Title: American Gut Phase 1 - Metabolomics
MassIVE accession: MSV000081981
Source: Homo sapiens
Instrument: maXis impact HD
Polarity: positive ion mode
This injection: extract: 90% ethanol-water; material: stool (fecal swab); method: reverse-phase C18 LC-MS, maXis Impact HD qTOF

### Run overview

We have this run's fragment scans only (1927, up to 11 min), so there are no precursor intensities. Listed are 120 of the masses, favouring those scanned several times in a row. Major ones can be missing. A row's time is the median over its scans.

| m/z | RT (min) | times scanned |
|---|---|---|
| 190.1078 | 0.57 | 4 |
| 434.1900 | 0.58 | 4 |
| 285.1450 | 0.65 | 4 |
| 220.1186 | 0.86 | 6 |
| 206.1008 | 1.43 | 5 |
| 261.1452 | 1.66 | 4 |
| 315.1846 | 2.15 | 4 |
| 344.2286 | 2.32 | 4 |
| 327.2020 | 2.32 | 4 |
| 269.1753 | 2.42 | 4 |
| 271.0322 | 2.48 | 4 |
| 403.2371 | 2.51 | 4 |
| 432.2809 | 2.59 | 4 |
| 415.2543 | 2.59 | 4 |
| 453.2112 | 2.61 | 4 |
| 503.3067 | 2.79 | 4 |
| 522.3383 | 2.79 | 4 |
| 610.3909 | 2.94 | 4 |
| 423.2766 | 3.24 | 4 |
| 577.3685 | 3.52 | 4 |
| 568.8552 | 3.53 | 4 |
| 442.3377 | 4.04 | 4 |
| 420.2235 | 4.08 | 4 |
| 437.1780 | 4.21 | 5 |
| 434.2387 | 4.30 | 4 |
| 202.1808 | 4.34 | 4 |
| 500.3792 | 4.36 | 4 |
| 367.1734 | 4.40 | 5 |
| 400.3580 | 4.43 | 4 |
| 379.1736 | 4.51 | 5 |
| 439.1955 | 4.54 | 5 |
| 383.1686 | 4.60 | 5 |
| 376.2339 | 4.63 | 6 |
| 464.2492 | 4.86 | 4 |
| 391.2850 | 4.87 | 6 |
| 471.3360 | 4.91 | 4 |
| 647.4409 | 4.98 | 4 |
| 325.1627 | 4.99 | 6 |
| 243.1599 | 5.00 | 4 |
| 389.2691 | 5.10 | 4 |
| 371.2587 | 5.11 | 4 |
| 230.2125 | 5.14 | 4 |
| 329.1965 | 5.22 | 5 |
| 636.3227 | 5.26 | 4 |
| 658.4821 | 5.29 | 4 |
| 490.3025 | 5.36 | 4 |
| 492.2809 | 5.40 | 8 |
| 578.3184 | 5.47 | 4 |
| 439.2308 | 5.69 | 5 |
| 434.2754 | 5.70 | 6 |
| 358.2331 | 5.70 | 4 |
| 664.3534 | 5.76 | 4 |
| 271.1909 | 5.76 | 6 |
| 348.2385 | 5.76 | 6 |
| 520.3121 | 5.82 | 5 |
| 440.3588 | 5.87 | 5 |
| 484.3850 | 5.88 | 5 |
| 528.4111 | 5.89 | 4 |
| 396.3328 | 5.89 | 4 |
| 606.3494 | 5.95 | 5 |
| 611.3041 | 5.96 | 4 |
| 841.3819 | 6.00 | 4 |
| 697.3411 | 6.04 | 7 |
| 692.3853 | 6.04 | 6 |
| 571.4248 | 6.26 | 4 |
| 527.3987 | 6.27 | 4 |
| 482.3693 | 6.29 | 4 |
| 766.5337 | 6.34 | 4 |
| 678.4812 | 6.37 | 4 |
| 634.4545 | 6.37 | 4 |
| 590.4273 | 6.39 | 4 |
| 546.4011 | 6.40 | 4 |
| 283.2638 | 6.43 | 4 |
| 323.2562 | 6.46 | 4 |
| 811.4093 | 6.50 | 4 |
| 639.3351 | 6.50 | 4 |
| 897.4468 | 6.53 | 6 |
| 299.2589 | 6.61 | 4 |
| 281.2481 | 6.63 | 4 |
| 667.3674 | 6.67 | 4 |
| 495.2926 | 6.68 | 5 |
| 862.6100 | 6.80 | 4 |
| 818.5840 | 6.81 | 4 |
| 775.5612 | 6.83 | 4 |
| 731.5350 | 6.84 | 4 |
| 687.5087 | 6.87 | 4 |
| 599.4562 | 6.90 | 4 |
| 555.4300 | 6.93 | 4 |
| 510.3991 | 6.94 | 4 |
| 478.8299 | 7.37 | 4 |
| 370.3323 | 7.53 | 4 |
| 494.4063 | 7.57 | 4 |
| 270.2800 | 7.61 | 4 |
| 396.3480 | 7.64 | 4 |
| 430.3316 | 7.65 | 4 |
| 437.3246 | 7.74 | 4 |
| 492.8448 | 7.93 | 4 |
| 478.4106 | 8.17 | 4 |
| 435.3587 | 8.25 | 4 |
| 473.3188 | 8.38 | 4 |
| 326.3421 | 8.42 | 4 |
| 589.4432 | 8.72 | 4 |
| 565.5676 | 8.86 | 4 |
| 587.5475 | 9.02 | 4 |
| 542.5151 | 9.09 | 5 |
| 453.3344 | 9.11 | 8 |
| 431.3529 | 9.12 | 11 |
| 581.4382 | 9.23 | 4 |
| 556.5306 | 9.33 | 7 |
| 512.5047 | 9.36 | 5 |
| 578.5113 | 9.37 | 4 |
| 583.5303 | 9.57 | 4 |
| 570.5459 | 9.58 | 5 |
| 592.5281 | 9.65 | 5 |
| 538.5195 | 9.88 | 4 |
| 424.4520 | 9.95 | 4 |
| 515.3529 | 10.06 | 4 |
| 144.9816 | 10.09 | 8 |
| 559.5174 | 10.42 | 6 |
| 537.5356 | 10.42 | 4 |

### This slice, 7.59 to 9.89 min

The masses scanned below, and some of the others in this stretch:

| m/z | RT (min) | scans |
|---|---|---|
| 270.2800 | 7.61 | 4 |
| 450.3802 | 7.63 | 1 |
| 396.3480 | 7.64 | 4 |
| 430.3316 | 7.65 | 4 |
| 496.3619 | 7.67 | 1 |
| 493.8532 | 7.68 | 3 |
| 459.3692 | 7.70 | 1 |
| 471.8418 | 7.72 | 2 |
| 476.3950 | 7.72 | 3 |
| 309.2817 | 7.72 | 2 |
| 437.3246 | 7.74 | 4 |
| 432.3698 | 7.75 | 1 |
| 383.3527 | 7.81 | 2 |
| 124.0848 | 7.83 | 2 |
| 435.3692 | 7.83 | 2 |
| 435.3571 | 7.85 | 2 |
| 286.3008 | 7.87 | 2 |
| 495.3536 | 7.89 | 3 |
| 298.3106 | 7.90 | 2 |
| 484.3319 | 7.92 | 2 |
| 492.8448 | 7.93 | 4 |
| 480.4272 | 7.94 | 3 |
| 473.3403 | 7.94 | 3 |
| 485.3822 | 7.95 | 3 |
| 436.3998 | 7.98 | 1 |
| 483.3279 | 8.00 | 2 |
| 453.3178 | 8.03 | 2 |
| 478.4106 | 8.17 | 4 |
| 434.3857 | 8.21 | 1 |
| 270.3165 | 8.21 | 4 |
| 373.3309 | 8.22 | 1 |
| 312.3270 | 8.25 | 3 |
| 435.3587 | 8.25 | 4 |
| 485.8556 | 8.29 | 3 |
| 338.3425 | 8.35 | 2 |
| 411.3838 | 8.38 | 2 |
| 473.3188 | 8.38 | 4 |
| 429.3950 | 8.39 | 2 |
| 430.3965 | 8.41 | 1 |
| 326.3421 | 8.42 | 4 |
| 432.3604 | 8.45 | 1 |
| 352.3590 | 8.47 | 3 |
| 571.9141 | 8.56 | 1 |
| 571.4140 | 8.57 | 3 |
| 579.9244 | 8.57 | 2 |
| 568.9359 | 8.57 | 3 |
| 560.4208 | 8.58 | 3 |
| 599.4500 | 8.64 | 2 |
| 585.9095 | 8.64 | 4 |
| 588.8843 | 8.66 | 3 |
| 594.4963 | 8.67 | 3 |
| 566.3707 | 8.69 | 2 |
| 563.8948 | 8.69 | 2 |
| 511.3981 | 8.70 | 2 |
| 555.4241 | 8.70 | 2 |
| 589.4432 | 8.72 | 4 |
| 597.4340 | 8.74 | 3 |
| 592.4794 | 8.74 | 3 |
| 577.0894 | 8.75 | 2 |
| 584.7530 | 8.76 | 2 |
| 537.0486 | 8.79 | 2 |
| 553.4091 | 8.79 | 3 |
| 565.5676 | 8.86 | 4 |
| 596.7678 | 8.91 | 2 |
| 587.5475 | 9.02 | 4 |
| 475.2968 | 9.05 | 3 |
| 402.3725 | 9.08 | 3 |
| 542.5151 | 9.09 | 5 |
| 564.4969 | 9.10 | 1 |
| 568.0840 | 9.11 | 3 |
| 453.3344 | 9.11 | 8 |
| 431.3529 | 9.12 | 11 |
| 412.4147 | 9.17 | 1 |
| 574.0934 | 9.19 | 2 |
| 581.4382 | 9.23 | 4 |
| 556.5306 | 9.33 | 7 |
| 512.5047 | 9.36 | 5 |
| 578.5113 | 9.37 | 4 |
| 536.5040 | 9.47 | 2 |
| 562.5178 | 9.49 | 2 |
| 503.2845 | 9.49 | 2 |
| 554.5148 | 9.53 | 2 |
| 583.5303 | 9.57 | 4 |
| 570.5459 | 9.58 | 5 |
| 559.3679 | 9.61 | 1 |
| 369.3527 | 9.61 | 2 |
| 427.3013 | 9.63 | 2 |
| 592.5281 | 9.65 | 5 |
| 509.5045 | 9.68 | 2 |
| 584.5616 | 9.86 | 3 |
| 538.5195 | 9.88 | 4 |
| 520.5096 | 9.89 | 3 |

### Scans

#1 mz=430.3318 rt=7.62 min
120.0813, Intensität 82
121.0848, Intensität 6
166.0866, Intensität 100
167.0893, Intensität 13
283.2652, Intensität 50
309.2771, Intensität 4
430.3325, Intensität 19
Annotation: A weak lead: FA 18:1 amide of phenylalanine, C27H43NO3, [M+H]+.
Fragment ions:
  120.0813 = C8H10N+
  166.0866 = C9H12NO2+
  309.2771 = C20H37O2+
  430.3325 = C27H44NO3+ (precursor)

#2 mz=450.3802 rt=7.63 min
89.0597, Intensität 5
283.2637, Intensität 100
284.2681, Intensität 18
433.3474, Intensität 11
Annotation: Ion formula C24H52NO6+; adduct and structure open. Much of the strong signal is not assigned to this ion.

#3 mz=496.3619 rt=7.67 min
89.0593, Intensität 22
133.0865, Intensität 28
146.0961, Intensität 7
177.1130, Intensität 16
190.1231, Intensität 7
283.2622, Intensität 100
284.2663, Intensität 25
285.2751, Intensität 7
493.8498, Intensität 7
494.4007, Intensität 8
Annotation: Tentative composition C28H50NO6+. This scan alone may not settle the call.
Fragment ions:
  146.0961 = C10H12N+
  190.1231 = C12H16NO+
  283.2622 = C18H35O2+

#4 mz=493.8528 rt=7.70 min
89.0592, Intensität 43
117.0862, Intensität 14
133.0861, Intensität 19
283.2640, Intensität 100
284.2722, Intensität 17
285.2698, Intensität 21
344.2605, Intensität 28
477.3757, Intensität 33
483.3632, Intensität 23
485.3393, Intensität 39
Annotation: By mass alone: 89.0592 C4H9O2+. Commonly read as 89.0592 (polyethylene glycol unit), though other structures fit.

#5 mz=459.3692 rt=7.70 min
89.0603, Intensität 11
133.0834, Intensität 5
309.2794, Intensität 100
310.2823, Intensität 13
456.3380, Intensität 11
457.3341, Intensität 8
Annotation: Likely formula C26H50O6 ([M+H]+, ion C26H51O6+). Likely class: Fatty Acyls.
Fragment ions:
  309.2794 = C20H37O2+

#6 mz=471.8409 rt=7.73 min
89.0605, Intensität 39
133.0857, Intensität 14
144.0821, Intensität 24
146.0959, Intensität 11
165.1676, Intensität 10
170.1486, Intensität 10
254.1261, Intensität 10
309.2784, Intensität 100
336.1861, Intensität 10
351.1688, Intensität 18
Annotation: By mass alone: 146.0959 C10H12N+, 89.0605 C4H9O2+. Commonly read as 89.0605 (polyethylene glycol unit), though other structures fit.

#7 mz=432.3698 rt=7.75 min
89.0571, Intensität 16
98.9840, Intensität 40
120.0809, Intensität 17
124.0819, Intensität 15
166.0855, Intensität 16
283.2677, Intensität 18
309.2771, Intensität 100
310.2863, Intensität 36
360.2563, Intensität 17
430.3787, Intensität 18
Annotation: Tentative composition C24H50NO5+. This scan alone may not settle the call. Much of the strong signal is not assigned to this ion.

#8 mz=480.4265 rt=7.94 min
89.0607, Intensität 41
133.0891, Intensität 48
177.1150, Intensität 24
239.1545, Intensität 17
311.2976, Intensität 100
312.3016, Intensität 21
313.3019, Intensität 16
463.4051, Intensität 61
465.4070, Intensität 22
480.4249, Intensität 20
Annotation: Tentative composition C26H58NO6+.

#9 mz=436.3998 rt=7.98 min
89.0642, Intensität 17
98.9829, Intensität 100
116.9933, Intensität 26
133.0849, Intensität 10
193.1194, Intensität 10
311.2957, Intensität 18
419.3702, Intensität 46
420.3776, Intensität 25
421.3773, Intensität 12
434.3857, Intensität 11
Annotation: Tentative composition C24H54NO5+. Much of the strong signal is not assigned to this ion.

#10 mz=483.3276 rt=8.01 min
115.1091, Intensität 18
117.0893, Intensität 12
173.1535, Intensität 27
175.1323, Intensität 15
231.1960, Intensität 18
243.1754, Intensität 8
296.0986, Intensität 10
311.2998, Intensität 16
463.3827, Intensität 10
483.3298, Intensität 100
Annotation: Tentative composition C25H48NaO7+. Another ion of the same compound would help confirm this.

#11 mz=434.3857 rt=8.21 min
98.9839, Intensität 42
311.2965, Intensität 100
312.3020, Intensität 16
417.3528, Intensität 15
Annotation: Ion formula C24H52NO5+; adduct and structure open. Much of the strong signal is not assigned to this ion.

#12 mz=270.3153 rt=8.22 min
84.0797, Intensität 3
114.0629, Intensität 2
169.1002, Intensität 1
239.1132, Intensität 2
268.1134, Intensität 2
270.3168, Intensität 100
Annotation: Ion formula C18H40N+; adduct and structure open.

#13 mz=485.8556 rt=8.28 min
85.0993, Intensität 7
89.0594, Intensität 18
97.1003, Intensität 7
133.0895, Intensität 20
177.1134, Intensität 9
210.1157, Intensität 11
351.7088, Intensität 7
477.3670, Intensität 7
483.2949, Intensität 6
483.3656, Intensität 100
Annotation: By mass alone: 97.1003 C7H13+, 89.0594 C4H9O2+. Commonly read as 89.0594 (polyethylene glycol unit), though other structures fit.

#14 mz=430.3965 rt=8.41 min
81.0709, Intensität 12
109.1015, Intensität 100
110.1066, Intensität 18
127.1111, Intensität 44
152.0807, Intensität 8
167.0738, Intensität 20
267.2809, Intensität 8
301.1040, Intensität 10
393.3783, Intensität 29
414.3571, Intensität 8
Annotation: Tentative composition C26H53O4+. What was isolated is the M+1 isotope of that ion.

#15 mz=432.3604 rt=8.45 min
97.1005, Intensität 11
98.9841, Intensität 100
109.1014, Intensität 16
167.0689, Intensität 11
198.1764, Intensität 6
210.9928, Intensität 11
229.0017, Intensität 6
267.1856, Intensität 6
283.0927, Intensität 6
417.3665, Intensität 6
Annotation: By mass alone: 109.1014 C8H13+, 97.1005 C7H13+.

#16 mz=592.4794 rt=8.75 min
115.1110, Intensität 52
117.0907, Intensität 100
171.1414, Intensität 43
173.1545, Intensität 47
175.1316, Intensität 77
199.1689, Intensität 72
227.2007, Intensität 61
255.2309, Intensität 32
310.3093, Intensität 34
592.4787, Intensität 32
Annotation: Tentative composition C32H66NO8+. This scan alone may not settle the call.
Fragment ions:
  115.1110 = C7H15O+
  117.0907 = C6H13O2+
  175.1316 = C9H19O3+
  199.1689 = C12H23O2+
  227.2007 = C14H27O2+
  255.2309 = C16H31O2+
  310.3093 = C20H40NO+
  592.4787 = C32H66NO8+ (precursor)

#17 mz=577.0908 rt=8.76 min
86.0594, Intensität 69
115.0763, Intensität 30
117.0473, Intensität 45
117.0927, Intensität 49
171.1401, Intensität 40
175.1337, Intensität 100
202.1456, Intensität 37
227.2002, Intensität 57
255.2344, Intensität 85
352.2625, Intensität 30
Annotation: By mass alone: 86.0594 C4H8NO+.

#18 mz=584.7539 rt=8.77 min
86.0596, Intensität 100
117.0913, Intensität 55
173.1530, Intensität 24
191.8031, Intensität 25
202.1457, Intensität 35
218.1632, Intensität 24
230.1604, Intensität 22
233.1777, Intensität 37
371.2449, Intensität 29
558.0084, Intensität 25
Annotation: By mass alone: 117.0913 C6H13O2+, 86.0596 C4H8NO+.

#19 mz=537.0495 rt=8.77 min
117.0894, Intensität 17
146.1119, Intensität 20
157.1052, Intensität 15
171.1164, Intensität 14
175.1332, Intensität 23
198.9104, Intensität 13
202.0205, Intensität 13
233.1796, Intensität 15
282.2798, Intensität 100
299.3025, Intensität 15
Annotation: By mass alone: 171.1164 C13H15+.

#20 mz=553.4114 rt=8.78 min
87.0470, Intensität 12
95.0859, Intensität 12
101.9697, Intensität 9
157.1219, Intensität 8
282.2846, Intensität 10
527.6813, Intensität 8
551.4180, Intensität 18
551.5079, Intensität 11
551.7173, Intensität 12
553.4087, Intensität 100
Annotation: By mass alone: 95.0859 C7H11+.

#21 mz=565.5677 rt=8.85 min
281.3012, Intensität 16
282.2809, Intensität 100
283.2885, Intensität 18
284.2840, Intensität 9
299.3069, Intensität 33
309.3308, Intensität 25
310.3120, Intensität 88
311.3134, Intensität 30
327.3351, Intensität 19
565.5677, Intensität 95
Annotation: Tentative composition C36H73N2O2+.

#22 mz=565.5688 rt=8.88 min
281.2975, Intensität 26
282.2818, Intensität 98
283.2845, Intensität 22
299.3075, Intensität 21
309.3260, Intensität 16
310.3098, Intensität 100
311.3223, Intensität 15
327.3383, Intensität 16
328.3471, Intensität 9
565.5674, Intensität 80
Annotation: Tentative composition C36H73N2O2+. This scan alone may not settle the call.

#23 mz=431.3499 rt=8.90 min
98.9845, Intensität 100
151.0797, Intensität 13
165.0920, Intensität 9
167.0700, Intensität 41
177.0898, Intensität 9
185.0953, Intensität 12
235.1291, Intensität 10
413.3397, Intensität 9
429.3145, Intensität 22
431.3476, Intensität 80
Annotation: Unassigned.

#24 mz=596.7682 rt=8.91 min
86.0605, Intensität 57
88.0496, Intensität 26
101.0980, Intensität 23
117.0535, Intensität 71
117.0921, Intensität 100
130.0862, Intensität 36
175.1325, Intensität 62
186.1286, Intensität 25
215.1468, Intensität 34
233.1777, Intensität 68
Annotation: By mass alone: 130.0862 C6H12NO2+, 117.0535 C5H9O3+, 86.0605 C4H8NO+.

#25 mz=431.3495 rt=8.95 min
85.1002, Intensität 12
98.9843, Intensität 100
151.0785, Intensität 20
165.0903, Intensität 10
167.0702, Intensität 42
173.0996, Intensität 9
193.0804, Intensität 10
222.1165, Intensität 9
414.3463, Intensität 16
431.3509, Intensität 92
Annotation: Tentative composition C28H47O3+. This scan alone may not settle the call.

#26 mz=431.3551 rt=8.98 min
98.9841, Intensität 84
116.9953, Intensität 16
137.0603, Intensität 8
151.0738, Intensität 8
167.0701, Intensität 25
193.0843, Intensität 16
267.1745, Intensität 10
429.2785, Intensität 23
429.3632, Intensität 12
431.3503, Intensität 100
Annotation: By mass alone: 137.0603 C8H9O2+.

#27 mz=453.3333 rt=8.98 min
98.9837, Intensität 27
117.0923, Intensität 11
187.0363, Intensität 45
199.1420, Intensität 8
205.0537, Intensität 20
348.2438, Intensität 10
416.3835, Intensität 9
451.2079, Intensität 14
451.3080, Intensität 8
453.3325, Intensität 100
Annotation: Tentative composition C30H45O3+. This scan alone may not settle the call.

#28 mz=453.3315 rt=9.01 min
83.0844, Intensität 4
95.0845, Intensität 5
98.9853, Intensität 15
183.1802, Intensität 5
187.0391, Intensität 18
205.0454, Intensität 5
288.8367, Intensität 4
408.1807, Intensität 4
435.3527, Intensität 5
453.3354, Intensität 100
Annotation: Tentative composition C28H46NaO3+. Another ion of the same compound would help confirm this.

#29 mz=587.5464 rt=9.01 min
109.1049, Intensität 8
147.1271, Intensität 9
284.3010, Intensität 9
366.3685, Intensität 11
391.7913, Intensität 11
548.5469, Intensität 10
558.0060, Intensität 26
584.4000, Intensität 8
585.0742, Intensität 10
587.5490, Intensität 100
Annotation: Tentative composition C36H72N2NaO2+. Another ion of the same compound would help confirm this.

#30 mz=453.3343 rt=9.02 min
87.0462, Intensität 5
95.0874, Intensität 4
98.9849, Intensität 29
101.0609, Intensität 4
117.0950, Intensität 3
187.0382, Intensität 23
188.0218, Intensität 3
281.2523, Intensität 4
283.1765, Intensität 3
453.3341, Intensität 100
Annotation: Tentative composition C30H45O3+. This scan alone may not settle the call.

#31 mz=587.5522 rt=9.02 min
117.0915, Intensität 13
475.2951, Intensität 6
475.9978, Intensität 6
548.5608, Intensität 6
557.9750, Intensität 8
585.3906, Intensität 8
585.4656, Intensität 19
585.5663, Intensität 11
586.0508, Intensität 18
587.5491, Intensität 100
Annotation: Tentative composition C36H72N2NaO2+. Another ion of the same compound would help confirm this.

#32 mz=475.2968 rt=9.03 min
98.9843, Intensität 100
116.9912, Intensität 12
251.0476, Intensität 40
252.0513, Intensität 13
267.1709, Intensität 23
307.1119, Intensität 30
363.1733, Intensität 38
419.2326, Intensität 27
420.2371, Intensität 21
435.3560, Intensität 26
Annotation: Tentative composition C28H44O4P+. This scan alone may not settle the call.
Fragment ions:
  98.9843 = H4O4P+
  267.1709 = C12H28O4P+
  363.1733 = C20H28O4P+
  419.2326 = C24H36O4P+

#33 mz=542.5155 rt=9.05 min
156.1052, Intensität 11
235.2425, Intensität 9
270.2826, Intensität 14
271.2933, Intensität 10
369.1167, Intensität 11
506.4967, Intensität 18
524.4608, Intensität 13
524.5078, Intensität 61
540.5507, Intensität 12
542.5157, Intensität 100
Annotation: Tentative composition C33H68NO4+.

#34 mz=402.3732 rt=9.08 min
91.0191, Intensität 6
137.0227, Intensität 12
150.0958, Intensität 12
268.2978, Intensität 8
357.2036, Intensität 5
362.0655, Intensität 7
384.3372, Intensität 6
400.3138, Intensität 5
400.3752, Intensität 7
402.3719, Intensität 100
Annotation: Tentative composition C27H48NO+. This scan alone may not settle the call.

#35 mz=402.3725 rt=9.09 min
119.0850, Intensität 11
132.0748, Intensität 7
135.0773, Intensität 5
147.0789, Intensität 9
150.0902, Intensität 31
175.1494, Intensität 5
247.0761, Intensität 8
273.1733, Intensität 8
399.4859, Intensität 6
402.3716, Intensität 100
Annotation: Tentative composition C27H48NO+.

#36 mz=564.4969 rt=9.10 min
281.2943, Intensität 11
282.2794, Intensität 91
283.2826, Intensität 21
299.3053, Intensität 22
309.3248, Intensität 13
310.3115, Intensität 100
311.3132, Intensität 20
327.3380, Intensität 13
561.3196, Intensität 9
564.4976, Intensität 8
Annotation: A weak lead: Cer 33:0;O3, C33H67NO4, [M+Na]+. Another ion of the same compound would help confirm this.
Fragment ions:
  282.2794 = C18H36NO+
  310.3115 = C20H40NO+
  564.4976 = C33H67NNaO4+ (precursor)

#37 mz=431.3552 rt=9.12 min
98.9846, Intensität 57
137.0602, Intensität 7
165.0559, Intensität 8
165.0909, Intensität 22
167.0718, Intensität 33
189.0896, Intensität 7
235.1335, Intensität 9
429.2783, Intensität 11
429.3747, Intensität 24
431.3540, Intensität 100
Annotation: By mass alone: 137.0602 C8H9O2+.

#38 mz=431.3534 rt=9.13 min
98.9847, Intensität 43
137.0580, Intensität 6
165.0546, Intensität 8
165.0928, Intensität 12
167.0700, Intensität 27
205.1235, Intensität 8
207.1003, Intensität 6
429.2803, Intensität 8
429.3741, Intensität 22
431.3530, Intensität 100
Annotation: Tentative composition C28H47O3+. This scan alone may not settle the call.

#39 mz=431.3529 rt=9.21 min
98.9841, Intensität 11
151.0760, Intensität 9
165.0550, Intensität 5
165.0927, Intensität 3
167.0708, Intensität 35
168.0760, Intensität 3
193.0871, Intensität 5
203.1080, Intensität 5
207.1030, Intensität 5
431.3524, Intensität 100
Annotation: Tentative composition C28H47O3+. This scan alone may not settle the call.
Fragment ions:
  151.0760 = C9H11O2+
  165.0550 = C9H9O3+
  167.0708 = C9H11O3+
  431.3524 = C28H47O3+ (precursor)

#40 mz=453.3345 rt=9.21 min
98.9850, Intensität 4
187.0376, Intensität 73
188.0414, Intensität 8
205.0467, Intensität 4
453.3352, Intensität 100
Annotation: Ion formula C30H45O3+; adduct and structure open. This scan alone may not settle the call.
Fragment ions:
  187.0376 = C11H7O3+
  453.3352 = C30H45O3+ (precursor)

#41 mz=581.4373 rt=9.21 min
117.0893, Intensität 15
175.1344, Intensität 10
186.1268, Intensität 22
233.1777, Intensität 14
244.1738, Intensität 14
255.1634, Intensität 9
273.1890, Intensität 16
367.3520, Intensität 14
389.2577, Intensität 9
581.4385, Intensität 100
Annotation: Tentative composition C32H62NaO7+. Another ion of the same compound would help confirm this.

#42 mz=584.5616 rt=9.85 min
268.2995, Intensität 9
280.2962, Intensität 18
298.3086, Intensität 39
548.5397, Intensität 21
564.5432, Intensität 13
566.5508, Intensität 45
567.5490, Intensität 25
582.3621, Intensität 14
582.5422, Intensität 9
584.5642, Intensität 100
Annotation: A weak lead: Cer 36:0;O3, C36H73NO4, [M+H]+.

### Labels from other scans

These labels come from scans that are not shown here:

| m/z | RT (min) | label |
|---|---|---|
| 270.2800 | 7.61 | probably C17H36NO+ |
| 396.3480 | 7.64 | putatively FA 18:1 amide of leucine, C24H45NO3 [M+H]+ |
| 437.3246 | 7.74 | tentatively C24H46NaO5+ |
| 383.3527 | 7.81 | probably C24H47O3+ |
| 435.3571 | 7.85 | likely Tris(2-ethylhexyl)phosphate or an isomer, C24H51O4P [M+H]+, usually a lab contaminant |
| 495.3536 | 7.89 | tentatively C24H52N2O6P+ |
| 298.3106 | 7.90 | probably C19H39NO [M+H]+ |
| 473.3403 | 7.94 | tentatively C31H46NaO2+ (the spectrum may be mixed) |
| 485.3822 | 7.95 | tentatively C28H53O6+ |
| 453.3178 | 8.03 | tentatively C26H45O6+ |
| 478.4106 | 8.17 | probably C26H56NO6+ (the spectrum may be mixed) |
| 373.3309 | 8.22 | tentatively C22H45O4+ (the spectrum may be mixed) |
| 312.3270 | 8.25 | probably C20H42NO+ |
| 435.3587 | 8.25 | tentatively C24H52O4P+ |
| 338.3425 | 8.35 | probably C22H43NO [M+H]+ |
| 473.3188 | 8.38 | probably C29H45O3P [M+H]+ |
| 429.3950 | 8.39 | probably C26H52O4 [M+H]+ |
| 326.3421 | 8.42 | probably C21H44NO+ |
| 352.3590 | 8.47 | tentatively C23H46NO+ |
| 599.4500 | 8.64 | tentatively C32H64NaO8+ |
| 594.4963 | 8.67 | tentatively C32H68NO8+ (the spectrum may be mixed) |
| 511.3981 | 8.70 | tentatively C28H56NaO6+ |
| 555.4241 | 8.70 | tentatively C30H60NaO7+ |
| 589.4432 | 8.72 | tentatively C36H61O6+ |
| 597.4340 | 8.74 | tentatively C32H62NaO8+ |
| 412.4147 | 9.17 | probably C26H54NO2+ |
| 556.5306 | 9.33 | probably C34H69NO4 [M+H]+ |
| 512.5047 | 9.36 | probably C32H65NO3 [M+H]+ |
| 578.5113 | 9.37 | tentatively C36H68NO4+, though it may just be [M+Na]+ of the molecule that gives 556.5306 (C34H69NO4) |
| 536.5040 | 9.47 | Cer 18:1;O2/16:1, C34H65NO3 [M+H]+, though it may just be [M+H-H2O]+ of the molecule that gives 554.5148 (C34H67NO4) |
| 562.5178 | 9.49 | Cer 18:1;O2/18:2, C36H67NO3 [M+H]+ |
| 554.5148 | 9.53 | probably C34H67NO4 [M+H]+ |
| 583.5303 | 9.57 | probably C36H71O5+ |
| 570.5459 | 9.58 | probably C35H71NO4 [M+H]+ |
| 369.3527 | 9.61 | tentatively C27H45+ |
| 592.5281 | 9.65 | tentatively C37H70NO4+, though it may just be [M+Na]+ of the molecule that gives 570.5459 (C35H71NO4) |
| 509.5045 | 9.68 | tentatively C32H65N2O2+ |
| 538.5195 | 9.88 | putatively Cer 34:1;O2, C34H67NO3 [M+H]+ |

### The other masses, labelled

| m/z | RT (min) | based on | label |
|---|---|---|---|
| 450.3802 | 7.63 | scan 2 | probably C24H52NO6+ (the spectrum may be mixed) |
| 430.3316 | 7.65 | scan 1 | tentatively FA 18:1 amide of phenylalanine, C27H43NO3 [M+H]+ |
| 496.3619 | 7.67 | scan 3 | tentatively C28H50NO6+ |
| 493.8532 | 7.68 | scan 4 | no label |
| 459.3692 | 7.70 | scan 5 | probably C26H50O6 [M+H]+ |
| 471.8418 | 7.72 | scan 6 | no label |
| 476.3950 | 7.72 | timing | probably [M+NH4]+ of the molecule that gives 459.3692 (C26H50O6) |
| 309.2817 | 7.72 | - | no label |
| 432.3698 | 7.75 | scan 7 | tentatively C24H50NO5+ (the spectrum may be mixed) |
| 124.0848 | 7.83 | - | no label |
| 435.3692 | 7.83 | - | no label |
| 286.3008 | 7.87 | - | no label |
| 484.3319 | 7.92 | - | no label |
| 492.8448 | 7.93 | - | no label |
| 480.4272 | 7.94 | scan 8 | tentatively C26H58NO6+ |
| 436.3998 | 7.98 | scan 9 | tentatively C24H54NO5+ (the spectrum may be mixed) |
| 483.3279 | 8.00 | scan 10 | tentatively C25H48NaO7+ |
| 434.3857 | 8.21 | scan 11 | probably C24H52NO5+ (the spectrum may be mixed) |
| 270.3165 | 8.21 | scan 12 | probably C18H40N+ |
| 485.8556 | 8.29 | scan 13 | no label |
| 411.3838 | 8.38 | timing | probably [M+H-H2O]+ of the molecule that gives 429.3950 (C26H52O4) |
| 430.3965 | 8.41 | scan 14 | perhaps an isotope peak of C26H53O4+ |
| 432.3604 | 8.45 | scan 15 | no label |
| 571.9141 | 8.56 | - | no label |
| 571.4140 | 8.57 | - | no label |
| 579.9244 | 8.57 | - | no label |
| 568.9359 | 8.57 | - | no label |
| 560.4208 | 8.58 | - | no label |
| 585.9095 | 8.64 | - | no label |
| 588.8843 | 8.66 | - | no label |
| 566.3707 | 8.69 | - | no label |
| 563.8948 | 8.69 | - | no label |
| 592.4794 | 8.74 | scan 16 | tentatively C32H66NO8+ |
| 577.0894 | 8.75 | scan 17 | no label |
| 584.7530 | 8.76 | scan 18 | no label |
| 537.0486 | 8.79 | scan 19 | no label |
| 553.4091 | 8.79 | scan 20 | no label |
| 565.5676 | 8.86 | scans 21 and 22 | tentatively C36H73N2O2+ |
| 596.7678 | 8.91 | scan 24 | no label |
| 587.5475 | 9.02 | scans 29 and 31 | tentatively C36H72N2NaO2+ |
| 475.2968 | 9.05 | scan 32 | tentatively C28H44O4P+ |
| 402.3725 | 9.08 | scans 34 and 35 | tentatively C27H48NO+ |
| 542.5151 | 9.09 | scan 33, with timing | probably [M+H]+ of the molecule that gives 564.4969 (tentatively Cer 33:0;O3) |
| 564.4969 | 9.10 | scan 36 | tentatively Cer 33:0;O3, C33H67NO4 [M+Na]+ |
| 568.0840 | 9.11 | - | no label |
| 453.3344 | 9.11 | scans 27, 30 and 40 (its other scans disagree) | tentatively C30H45O3+ |
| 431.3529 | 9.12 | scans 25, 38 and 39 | tentatively C28H47O3+ |
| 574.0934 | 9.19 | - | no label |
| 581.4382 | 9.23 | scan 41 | tentatively C32H62NaO7+ |
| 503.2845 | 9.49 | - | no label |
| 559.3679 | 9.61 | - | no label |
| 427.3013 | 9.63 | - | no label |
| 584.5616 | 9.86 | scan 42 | tentatively Cer 36:0;O3, C36H73NO4 [M+H]+ |
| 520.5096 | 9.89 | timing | probably [M+H-H2O]+ of the molecule that gives 538.5195 (putatively Cer 34:1;O2) |

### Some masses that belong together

- At 7.70 min, 2 masses probably come from one molecule, C26H50O6: 459.3692 [M+H]+ and 476.3950 [M+NH4]+.
- At 8.39 min, 2 masses probably come from one molecule, C26H52O4: 429.3950 [M+H]+ and 411.3838 [M+H-H2O]+.
- At 9.10 min, 2 masses probably come from one molecule, tentatively Cer 33:0;O3 (C33H67NO4): 564.4969 [M+Na]+ and 542.5151 [M+H]+.
- At 9.88 min, 2 masses probably come from one molecule, putatively Cer 34:1;O2 (C34H67NO3): 538.5195 [M+H]+ and 520.5096 [M+H-H2O]+.